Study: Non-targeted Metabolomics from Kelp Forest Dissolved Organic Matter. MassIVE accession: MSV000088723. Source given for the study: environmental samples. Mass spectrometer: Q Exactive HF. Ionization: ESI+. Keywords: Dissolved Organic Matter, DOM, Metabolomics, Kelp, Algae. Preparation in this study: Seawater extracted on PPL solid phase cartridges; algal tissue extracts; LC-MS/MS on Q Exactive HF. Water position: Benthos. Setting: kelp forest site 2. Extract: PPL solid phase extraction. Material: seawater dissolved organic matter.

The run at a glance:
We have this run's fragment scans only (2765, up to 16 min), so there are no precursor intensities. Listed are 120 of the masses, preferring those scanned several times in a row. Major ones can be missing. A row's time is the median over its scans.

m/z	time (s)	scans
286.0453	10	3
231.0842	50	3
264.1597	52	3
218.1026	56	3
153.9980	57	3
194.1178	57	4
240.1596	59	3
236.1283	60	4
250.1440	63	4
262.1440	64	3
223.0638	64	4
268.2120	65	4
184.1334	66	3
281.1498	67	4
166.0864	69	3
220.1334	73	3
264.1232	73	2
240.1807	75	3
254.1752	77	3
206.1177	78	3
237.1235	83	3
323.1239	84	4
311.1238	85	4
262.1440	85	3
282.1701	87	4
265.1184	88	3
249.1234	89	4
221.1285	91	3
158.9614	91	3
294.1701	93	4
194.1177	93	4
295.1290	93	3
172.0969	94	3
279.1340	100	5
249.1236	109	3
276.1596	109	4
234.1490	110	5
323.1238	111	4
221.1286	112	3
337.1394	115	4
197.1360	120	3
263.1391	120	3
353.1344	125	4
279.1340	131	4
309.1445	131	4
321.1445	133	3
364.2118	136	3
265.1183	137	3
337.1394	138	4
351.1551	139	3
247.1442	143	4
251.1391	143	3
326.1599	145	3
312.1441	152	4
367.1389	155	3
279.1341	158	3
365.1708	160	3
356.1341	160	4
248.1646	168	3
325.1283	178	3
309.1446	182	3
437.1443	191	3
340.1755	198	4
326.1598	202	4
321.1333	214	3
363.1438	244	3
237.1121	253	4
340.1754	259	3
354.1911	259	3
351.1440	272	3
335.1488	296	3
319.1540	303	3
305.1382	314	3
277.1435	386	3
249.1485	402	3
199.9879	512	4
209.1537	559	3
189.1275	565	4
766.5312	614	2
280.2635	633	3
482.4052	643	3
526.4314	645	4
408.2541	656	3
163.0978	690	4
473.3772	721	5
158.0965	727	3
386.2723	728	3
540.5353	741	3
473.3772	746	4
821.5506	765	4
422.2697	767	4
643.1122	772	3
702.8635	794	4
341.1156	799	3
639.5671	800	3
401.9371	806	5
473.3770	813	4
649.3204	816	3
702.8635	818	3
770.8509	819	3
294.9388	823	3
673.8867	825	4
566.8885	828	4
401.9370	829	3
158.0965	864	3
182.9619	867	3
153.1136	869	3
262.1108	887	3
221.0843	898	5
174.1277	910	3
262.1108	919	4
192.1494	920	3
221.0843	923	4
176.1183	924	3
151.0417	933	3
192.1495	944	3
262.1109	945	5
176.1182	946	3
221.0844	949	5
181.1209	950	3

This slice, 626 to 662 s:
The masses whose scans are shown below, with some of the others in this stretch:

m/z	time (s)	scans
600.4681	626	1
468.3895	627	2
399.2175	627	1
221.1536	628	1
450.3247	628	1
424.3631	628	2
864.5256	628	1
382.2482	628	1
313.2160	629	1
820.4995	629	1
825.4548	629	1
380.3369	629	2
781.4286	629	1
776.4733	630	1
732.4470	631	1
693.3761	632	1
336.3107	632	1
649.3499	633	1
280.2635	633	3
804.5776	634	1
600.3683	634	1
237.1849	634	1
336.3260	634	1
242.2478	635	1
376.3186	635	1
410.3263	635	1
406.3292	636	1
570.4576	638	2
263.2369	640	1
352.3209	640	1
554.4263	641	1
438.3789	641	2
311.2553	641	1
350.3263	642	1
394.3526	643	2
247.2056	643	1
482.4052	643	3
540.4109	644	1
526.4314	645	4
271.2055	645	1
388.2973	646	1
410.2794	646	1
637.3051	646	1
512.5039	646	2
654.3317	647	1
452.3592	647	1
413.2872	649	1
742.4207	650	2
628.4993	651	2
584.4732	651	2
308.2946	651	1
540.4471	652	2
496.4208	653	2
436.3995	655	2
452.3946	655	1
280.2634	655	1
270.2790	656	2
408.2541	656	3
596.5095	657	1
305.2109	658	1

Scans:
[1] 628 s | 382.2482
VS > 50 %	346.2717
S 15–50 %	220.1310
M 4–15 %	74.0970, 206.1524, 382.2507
Precursor loses HCl to 346.2717. Small ions: 74.0970 C4H12N+.

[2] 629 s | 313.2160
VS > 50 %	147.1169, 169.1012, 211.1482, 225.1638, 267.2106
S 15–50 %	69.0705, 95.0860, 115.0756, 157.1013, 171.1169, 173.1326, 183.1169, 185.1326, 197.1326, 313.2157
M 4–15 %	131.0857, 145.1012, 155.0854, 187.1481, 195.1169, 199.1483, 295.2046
Composition C21H29O2+; not identified further. Likely class: Prenol lipids.
Peak formulas, by exact mass: 69.0705 C5H9+ | 95.0860 C7H11+ | 115.0756 C6H11O2+ | 131.0857 C10H11+ | 145.1012 C11H13+ | 147.1169 C11H15+ | 155.0854 C12H11+ | 157.1013 C12H13+ | 169.1012 C13H13+ | 171.1169 C13H15+ | 173.1326 C13H17+ | 183.1169 C14H15+ | 185.1326 C14H17+ | 187.1481 C14H19+ | 195.1169 C15H15+ | 197.1326 C15H17+ | 199.1483 C15H19+ | 211.1482 C16H19+ | 225.1638 C17H21+ (C4H8O2 lost) | 267.2106 C20H27+ (CH2O2 lost) | 313.2157 C21H29O2+ precursor

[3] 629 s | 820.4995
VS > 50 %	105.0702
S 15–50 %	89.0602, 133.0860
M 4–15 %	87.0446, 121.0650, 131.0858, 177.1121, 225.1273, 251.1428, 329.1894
Small ions: 133.0860 C6H13O3+, 131.0858 C10H11+, 121.0650 C8H9O+, 105.0702 C8H9+, 89.0602 C4H9O2+, 87.0446 C4H7O2+. Commonly read as 133.0860 (polyethylene glycol unit), 89.0602 (polyethylene glycol unit), though other structures fit.

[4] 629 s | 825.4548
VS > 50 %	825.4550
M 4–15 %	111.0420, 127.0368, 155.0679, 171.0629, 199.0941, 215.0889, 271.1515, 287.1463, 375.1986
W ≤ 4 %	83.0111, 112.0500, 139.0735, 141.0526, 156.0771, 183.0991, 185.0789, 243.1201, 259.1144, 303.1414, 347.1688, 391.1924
Small ions: 156.0771 C6H10N3O2+.

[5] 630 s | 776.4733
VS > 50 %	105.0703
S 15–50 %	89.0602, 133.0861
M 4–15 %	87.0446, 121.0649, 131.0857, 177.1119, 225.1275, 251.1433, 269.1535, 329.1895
Small ions: 133.0861 C6H13O3+, 131.0857 C10H11+, 121.0649 C8H9O+, 105.0703 C8H9+, 89.0602 C4H9O2+, 87.0446 C4H7O2+. Commonly read as 133.0861 (polyethylene glycol unit), 89.0602 (polyethylene glycol unit), though other structures fit.

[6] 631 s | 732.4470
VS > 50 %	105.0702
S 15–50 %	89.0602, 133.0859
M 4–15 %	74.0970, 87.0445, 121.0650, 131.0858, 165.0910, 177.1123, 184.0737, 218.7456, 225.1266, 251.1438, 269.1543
Small ions: 133.0859 C6H13O3+, 121.0650 C8H9O+, 105.0702 C8H9+, 89.0602 C4H9O2+, 87.0445 C4H7O2+, 74.0970 C4H12N+. Commonly read as 133.0859 (polyethylene glycol unit), 89.0602 (polyethylene glycol unit), though other structures fit.

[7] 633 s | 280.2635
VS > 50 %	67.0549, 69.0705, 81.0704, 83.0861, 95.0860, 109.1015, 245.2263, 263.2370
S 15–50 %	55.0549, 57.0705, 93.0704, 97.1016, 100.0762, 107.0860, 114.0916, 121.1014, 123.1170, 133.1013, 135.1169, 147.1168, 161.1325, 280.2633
Tentatively the lipid FA 18:2 amide (C18H33NO, [M+H]+).
Peak formulas, by exact mass: 55.0549 C4H7+ | 57.0705 C4H9+ | 67.0549 C5H7+ | 69.0705 C5H9+ | 81.0704 C6H9+ | 83.0861 C6H11+ | 93.0704 C7H9+ | 95.0860 C7H11+ | 97.1016 C7H13+ | 100.0762 C5H10NO+ | 107.0860 C8H11+ | 109.1015 C8H13+ | 114.0916 C6H12NO+ | 121.1014 C9H13+ | 123.1170 C9H15+ | 133.1013 C10H13+ | 135.1169 C10H15+ | 147.1168 C11H15+ | 245.2263 C18H29+ (H2O + NH3 lost) | 263.2370 C18H31O+ (NH3 lost) | 280.2633 C18H34NO+ precursor

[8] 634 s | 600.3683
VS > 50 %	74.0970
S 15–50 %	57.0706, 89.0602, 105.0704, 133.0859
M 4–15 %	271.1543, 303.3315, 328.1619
Small ions: 133.0859 C6H13O3+, 105.0704 C8H9+, 89.0602 C4H9O2+, 74.0970 C4H12N+. Commonly read as 133.0859 (polyethylene glycol unit), 89.0602 (polyethylene glycol unit), though other structures fit.

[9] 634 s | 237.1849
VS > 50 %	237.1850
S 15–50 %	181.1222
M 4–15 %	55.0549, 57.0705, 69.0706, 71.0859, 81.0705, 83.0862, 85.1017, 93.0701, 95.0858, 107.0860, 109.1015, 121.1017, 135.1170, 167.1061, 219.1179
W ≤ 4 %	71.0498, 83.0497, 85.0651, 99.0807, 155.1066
C15H25O2+; most likely C15H24O2 as [M+H]+. No structure assigned.
Peak formulas, by exact mass: 55.0549 C4H7+ | 57.0705 C4H9+ | 69.0706 C5H9+ | 71.0498 C4H7O+ | 71.0859 C5H11+ | 81.0705 C6H9+ | 83.0497 C5H7O+ | 83.0862 C6H11+ | 85.0651 C5H9O+ | 85.1017 C6H13+ | 93.0701 C7H9+ | 95.0858 C7H11+ | 99.0807 C6H11O+ | 107.0860 C8H11+ | 109.1015 C8H13+ | 121.1017 C9H13+ | 135.1170 C10H15+ | 155.1066 C9H15O2+ (C6H10 lost) | 167.1061 C10H15O2+ (C5H10 lost) | 181.1222 C11H17O2+ (C4H8 lost) | 237.1850 C15H25O2+ precursor

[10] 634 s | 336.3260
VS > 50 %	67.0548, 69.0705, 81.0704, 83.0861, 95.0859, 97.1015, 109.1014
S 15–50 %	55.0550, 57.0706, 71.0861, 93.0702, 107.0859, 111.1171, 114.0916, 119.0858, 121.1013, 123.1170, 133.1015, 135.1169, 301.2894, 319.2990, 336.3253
Tentatively the lipid FA 22:2 amide (C22H41NO, [M+H]+).
Peak formulas, by exact mass: 55.0550 C4H7+ | 57.0706 C4H9+ | 67.0548 C5H7+ | 69.0705 C5H9+ | 71.0861 C5H11+ | 81.0704 C6H9+ | 83.0861 C6H11+ | 93.0702 C7H9+ | 95.0859 C7H11+ | 97.1015 C7H13+ | 107.0859 C8H11+ | 109.1014 C8H13+ | 111.1171 C8H15+ | 114.0916 C6H12NO+ | 119.0858 C9H11+ | 121.1013 C9H13+ | 123.1170 C9H15+ | 133.1015 C10H13+ | 135.1169 C10H15+ | 301.2894 C22H37+ (H2O + NH3 lost) | 336.3253 C22H42NO+ precursor

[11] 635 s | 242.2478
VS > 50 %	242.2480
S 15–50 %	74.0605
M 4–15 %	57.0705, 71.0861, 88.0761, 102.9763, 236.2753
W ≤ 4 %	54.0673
C15H32NO+; most likely C15H31NO as [M+H]+. No structure assigned.
Chance of each structure for C15H31NO [M+H]+: Pentadecanamide, CCCCCCCCCCCCCCC(N)=O 9% | N-tridecylacetamide, CCCCCCCCCCCCCNC(C)=O 3% | none of these 88%
Peak formulas, by exact mass: 57.0705 C4H9+ | 71.0861 C5H11+ | 74.0605 C3H8NO+ | 88.0761 C4H10NO+ | 242.2480 C15H32NO+ precursor

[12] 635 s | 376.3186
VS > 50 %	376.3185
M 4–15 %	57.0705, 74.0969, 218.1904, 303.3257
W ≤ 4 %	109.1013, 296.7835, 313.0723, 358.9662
Small ions: 109.1013 C8H13+, 74.0969 C4H12N+.

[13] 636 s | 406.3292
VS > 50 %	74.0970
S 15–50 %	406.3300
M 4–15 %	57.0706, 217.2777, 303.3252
Tentative composition C23H45NNaO3+. This ion alone may not settle the call.
Peak formulas, by exact mass: 57.0706 C4H9+ | 74.0970 C4H12N+ | 406.3300 C23H45NNaO3+ precursor

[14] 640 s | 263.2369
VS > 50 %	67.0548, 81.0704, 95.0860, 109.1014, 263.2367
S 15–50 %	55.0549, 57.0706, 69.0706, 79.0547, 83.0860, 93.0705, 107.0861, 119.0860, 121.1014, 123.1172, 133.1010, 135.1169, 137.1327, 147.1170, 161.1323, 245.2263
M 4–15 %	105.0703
Composition C18H31O+; not identified further. Likely class: Fatty Acyls.
Peak formulas, by exact mass: 55.0549 C4H7+ | 57.0706 C4H9+ | 67.0548 C5H7+ | 69.0706 C5H9+ | 79.0547 C6H7+ | 81.0704 C6H9+ | 83.0860 C6H11+ | 93.0705 C7H9+ | 95.0860 C7H11+ | 105.0703 C8H9+ | 107.0861 C8H11+ | 109.1014 C8H13+ | 119.0860 C9H11+ | 121.1014 C9H13+ | 123.1172 C9H15+ | 133.1010 C10H13+ | 135.1169 C10H15+ | 137.1327 C10H17+ | 147.1170 C11H15+ | 161.1323 C12H17+ | 245.2263 C18H29+ (H2O lost) | 263.2367 C18H31O+ precursor

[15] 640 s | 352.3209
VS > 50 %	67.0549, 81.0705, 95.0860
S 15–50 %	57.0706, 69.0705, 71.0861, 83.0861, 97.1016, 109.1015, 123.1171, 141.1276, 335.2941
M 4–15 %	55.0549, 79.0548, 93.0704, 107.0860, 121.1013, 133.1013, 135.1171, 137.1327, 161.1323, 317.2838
Tentatively the lipid FA 22:3 (C22H38O2, [M+NH4]+).
Peak formulas, by exact mass: 55.0549 C4H7+ | 57.0706 C4H9+ | 67.0549 C5H7+ | 69.0705 C5H9+ | 71.0861 C5H11+ | 79.0548 C6H7+ | 81.0705 C6H9+ | 83.0861 C6H11+ | 93.0704 C7H9+ | 95.0860 C7H11+ | 97.1016 C7H13+ | 107.0860 C8H11+ | 109.1015 C8H13+ | 121.1013 C9H13+ | 123.1171 C9H15+ | 133.1013 C10H13+ | 135.1171 C10H15+ | 137.1327 C10H17+ | 141.1276 C9H17O+ | 161.1323 C12H17+ | 317.2838 C22H37O+ (H2O + NH3 lost)

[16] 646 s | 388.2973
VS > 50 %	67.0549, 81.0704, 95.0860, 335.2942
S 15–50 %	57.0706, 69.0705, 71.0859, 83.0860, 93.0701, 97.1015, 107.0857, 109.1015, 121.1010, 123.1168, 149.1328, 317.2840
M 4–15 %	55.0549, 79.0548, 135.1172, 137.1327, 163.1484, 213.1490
Tentative composition C22H43ClNO2+.
Peak formulas, by exact mass: 55.0549 C4H7+ | 57.0706 C4H9+ | 67.0549 C5H7+ | 69.0705 C5H9+ | 71.0859 C5H11+ | 79.0548 C6H7+ | 81.0704 C6H9+ | 83.0860 C6H11+ | 93.0701 C7H9+ | 95.0860 C7H11+ | 97.1015 C7H13+ | 107.0857 C8H11+ | 109.1015 C8H13+ | 121.1010 C9H13+ | 123.1168 C9H15+ | 135.1172 C10H15+ | 137.1327 C10H17+ | 149.1328 C11H17+ | 163.1484 C12H19+

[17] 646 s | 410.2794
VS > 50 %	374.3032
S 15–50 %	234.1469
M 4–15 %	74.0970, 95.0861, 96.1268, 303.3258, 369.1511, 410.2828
Precursor loses HCl to 374.3032. Small ions: 74.0970 C4H12N+.

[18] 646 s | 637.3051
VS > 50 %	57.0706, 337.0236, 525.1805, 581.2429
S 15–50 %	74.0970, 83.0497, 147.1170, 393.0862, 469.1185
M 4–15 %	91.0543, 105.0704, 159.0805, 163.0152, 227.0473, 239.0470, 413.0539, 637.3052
Tentatively CC(C)(C)c1ccc(OP2(=O)OCC3(CO2)COP(=O)(Oc2ccc(C(C)(C)C)cc2C(C)(C)C)OC3)c(C(C)(C)C)c1 (C33H50O8P2, [M+H]+).
Chance of each structure for C33H50O8P2 [M+H]+: CC(C)(C)c1ccc(OP2(=O)OCC3(CO2)COP(=O)(Oc2ccc(C(C)(C)C)cc2C(C)(C)C)OC3)c(C(C)(C)C)c1 64% | none of these 36%
Peak formulas, by exact mass: 57.0706 C4H9+ | 83.0497 C5H7O+ | 91.0543 C7H7+ | 105.0704 C8H9+ | 147.1170 C11H15+ | 159.0805 C11H11O+ | 163.0152 C5H8O4P+ | 227.0473 C10H12O4P+ | 239.0470 C11H12O4P+ | 337.0236 C11H15O8P2+ | 393.0862 C15H23O8P2+ | 469.1185 C21H27O8P2+ | 525.1805 C25H35O8P2+ | 581.2429 C29H43O8P2+ (C4H8 lost) | 637.3052 C33H51O8P2+ precursor

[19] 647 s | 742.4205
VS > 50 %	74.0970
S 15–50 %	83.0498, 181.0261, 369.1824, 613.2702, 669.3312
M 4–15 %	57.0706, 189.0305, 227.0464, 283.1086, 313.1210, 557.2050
Small ions: 83.0498 C5H7O+, 74.0970 C4H12N+.

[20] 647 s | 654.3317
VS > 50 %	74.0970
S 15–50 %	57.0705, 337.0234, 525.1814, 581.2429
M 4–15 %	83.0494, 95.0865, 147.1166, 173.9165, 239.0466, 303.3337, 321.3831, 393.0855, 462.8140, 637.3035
Appears at about the same time as scan 18, and the two masses fit one molecule, C33H50O8P2, as [M+H]+ there and [M+NH4]+ here. That would make the ion C33H54NO8P2+.
Peak formulas, by exact mass: 57.0705 C4H9+ | 83.0494 C5H7O+ | 95.0865 C7H11+ | 147.1166 C11H15+ | 239.0466 C11H12O4P+ | 525.1814 C25H35O8P2+ | 581.2429 C29H43O8P2+ (C4H11N lost)

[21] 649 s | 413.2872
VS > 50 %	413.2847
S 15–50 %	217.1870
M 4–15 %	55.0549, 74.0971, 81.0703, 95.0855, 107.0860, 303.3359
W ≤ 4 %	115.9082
Small ions: 107.0860 C8H11+, 95.0855 C7H11+, 81.0703 C6H9+.

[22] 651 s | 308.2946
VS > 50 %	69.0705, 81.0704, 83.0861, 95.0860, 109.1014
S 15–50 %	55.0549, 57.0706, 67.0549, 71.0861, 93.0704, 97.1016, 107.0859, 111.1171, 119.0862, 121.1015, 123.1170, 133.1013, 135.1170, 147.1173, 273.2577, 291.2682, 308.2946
C20H38NO+; most likely C20H37NO as [M+H]+. No structure assigned.
Peak formulas, by exact mass: 55.0549 C4H7+ | 57.0706 C4H9+ | 67.0549 C5H7+ | 69.0705 C5H9+ | 71.0861 C5H11+ | 81.0704 C6H9+ | 83.0861 C6H11+ | 93.0704 C7H9+ | 95.0860 C7H11+ | 97.1016 C7H13+ | 107.0859 C8H11+ | 109.1014 C8H13+ | 111.1171 C8H15+ | 119.0862 C9H11+ | 121.1015 C9H13+ | 123.1170 C9H15+ | 133.1013 C10H13+ | 135.1170 C10H15+ | 147.1173 C11H15+ | 273.2577 C20H33+ (H2O + NH3 lost) | 291.2682 C20H35O+ (NH3 lost) | 308.2946 C20H38NO+ precursor

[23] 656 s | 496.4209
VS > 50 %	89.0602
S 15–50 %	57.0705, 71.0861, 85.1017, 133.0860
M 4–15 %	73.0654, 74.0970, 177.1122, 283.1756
Tentatively 3,6,9,12,15,18-Hexaoxadotriacontan-1-ol, CCCCCCCCCCCCCCOCCOCCOCCOCCOCCOCCO or a related isomer (C26H54O7, [M+NH4]+). Likely class: Organooxygen compounds.
Peak formulas, by exact mass: 57.0705 C4H9+ | 71.0861 C5H11+ | 73.0654 C4H9O+ | 85.1017 C6H13+ | 283.1756 C12H27O7+

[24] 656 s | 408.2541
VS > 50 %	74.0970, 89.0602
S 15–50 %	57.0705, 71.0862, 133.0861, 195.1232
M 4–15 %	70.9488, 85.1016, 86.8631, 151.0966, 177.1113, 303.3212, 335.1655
Small ions: 151.0966 C6H15O4+, 133.0861 C6H13O3+, 89.0602 C4H9O2+, 85.1016 C6H13+, 74.0970 C4H12N+, 71.0862 C5H11+, 57.0705 C4H9+. Commonly read as 133.0861 (polyethylene glycol unit), 89.0602 (polyethylene glycol unit), though other structures fit.

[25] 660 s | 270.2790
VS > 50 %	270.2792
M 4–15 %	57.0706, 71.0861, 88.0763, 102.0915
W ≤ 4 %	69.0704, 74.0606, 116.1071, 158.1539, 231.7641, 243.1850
Tentatively Heptadecanamide, CCCCCCCCCCCCCCCCC(N)=O or a related isomer (C17H35NO, [M+H]+). Likely class: Fatty Acyls.
Peak formulas, by exact mass: 57.0706 C4H9+ | 69.0704 C5H9+ | 71.0861 C5H11+ | 74.0606 C3H8NO+ | 88.0763 C4H10NO+ | 102.0915 C5H12NO+ | 116.1071 C6H14NO+ | 158.1539 C9H20NO+ | 270.2792 C17H36NO+ precursor

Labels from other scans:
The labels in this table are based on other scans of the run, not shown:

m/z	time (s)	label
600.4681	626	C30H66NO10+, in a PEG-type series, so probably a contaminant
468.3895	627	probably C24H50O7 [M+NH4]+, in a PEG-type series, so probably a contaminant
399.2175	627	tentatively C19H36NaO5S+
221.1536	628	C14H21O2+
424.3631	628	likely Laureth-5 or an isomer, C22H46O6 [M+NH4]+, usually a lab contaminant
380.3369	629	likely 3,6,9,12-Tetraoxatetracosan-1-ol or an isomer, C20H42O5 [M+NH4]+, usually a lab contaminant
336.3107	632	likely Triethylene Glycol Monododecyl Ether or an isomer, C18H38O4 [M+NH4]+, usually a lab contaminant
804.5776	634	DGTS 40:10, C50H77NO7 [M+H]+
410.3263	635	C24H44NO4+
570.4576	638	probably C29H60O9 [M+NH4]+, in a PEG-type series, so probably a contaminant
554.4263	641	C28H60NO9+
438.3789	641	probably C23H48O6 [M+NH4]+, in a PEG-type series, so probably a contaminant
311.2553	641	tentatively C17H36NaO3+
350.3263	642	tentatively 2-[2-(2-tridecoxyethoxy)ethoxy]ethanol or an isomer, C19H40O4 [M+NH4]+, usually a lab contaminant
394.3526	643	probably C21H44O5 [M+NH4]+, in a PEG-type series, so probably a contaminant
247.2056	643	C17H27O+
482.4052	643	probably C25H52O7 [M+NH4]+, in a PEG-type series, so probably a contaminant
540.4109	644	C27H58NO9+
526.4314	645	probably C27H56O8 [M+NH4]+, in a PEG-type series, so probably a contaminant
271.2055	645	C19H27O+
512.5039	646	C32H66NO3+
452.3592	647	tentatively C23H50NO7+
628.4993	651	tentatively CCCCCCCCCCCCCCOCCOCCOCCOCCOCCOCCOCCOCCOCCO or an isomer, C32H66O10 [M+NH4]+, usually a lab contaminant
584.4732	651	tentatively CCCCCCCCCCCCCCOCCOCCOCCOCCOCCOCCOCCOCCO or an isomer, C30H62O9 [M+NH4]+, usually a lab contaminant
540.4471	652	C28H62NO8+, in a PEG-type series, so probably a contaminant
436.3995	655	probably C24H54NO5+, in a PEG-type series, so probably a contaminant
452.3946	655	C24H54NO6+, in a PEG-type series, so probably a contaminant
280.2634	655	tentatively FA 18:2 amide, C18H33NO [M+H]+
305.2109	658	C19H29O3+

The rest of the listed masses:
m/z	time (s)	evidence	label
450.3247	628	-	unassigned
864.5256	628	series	probably an ethoxylated polymer, in a series with steps of C2H4O
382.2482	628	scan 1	unassigned
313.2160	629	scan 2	C21H29O2+
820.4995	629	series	probably an ethoxylated polymer, in a series with steps of C2H4O
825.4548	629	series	probably an ethoxylated polymer, in a series with steps of C2H4O
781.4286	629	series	probably an ethoxylated polymer, in a series with steps of C2H4O
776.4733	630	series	probably an ethoxylated polymer, in a series with steps of C2H4O
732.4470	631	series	probably an ethoxylated polymer, in a series with steps of C2H4O
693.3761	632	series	probably an ethoxylated polymer, in a series with steps of C2H4O
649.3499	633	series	probably an ethoxylated polymer, in a series with steps of C2H4O
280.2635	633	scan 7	tentatively FA 18:2 amide, C18H33NO [M+H]+
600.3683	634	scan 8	unassigned
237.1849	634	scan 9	probably C15H24O2 [M+H]+
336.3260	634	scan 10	tentatively FA 22:2 amide, C22H41NO [M+H]+, usually a lab contaminant
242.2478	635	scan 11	probably C15H31NO [M+H]+
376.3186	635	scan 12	unassigned
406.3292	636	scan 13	tentatively C23H45NNaO3+
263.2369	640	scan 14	C18H31O+
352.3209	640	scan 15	tentatively FA 22:3, C22H38O2 [M+NH4]+
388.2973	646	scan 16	tentatively C22H43ClNO2+
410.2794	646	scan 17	unassigned
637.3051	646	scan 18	tentatively CC(C)(C)c1ccc(OP2(=O)OCC3(CO2)COP(=O)(Oc2ccc(C(C)(C)C)cc2C(C)(C)C)OC3)c(C(C)(C)C)c1, C33H50O8P2 [M+H]+, usually a lab contaminant
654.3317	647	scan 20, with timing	probably [M+NH4]+ of the molecule that gives 637.3051 (C33H50O8P2), usually a lab contaminant
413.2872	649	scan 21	unassigned
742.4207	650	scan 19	unassigned
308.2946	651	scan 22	probably C20H37NO [M+H]+
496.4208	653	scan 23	tentatively 3,6,9,12,15,18-Hexaoxadotriacontan-1-ol or an isomer, C26H54O7 [M+NH4]+, usually a lab contaminant
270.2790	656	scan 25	tentatively Heptadecanamide or an isomer, C17H35NO [M+H]+, usually a lab contaminant
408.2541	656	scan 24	unassigned
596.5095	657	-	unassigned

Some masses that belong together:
- At 646 s, 2 masses probably come from one molecule, tentatively CC(C)(C)c1ccc(OP2(=O)OCC3(CO2)COP(=O)(Oc2ccc(C(C)(C)C)cc2C(C)(C)C)OC3)c(C(C)(C)C)c1 (C33H50O8P2), usually a lab contaminant: 637.3051 [M+H]+ and 654.3317 [M+NH4]+.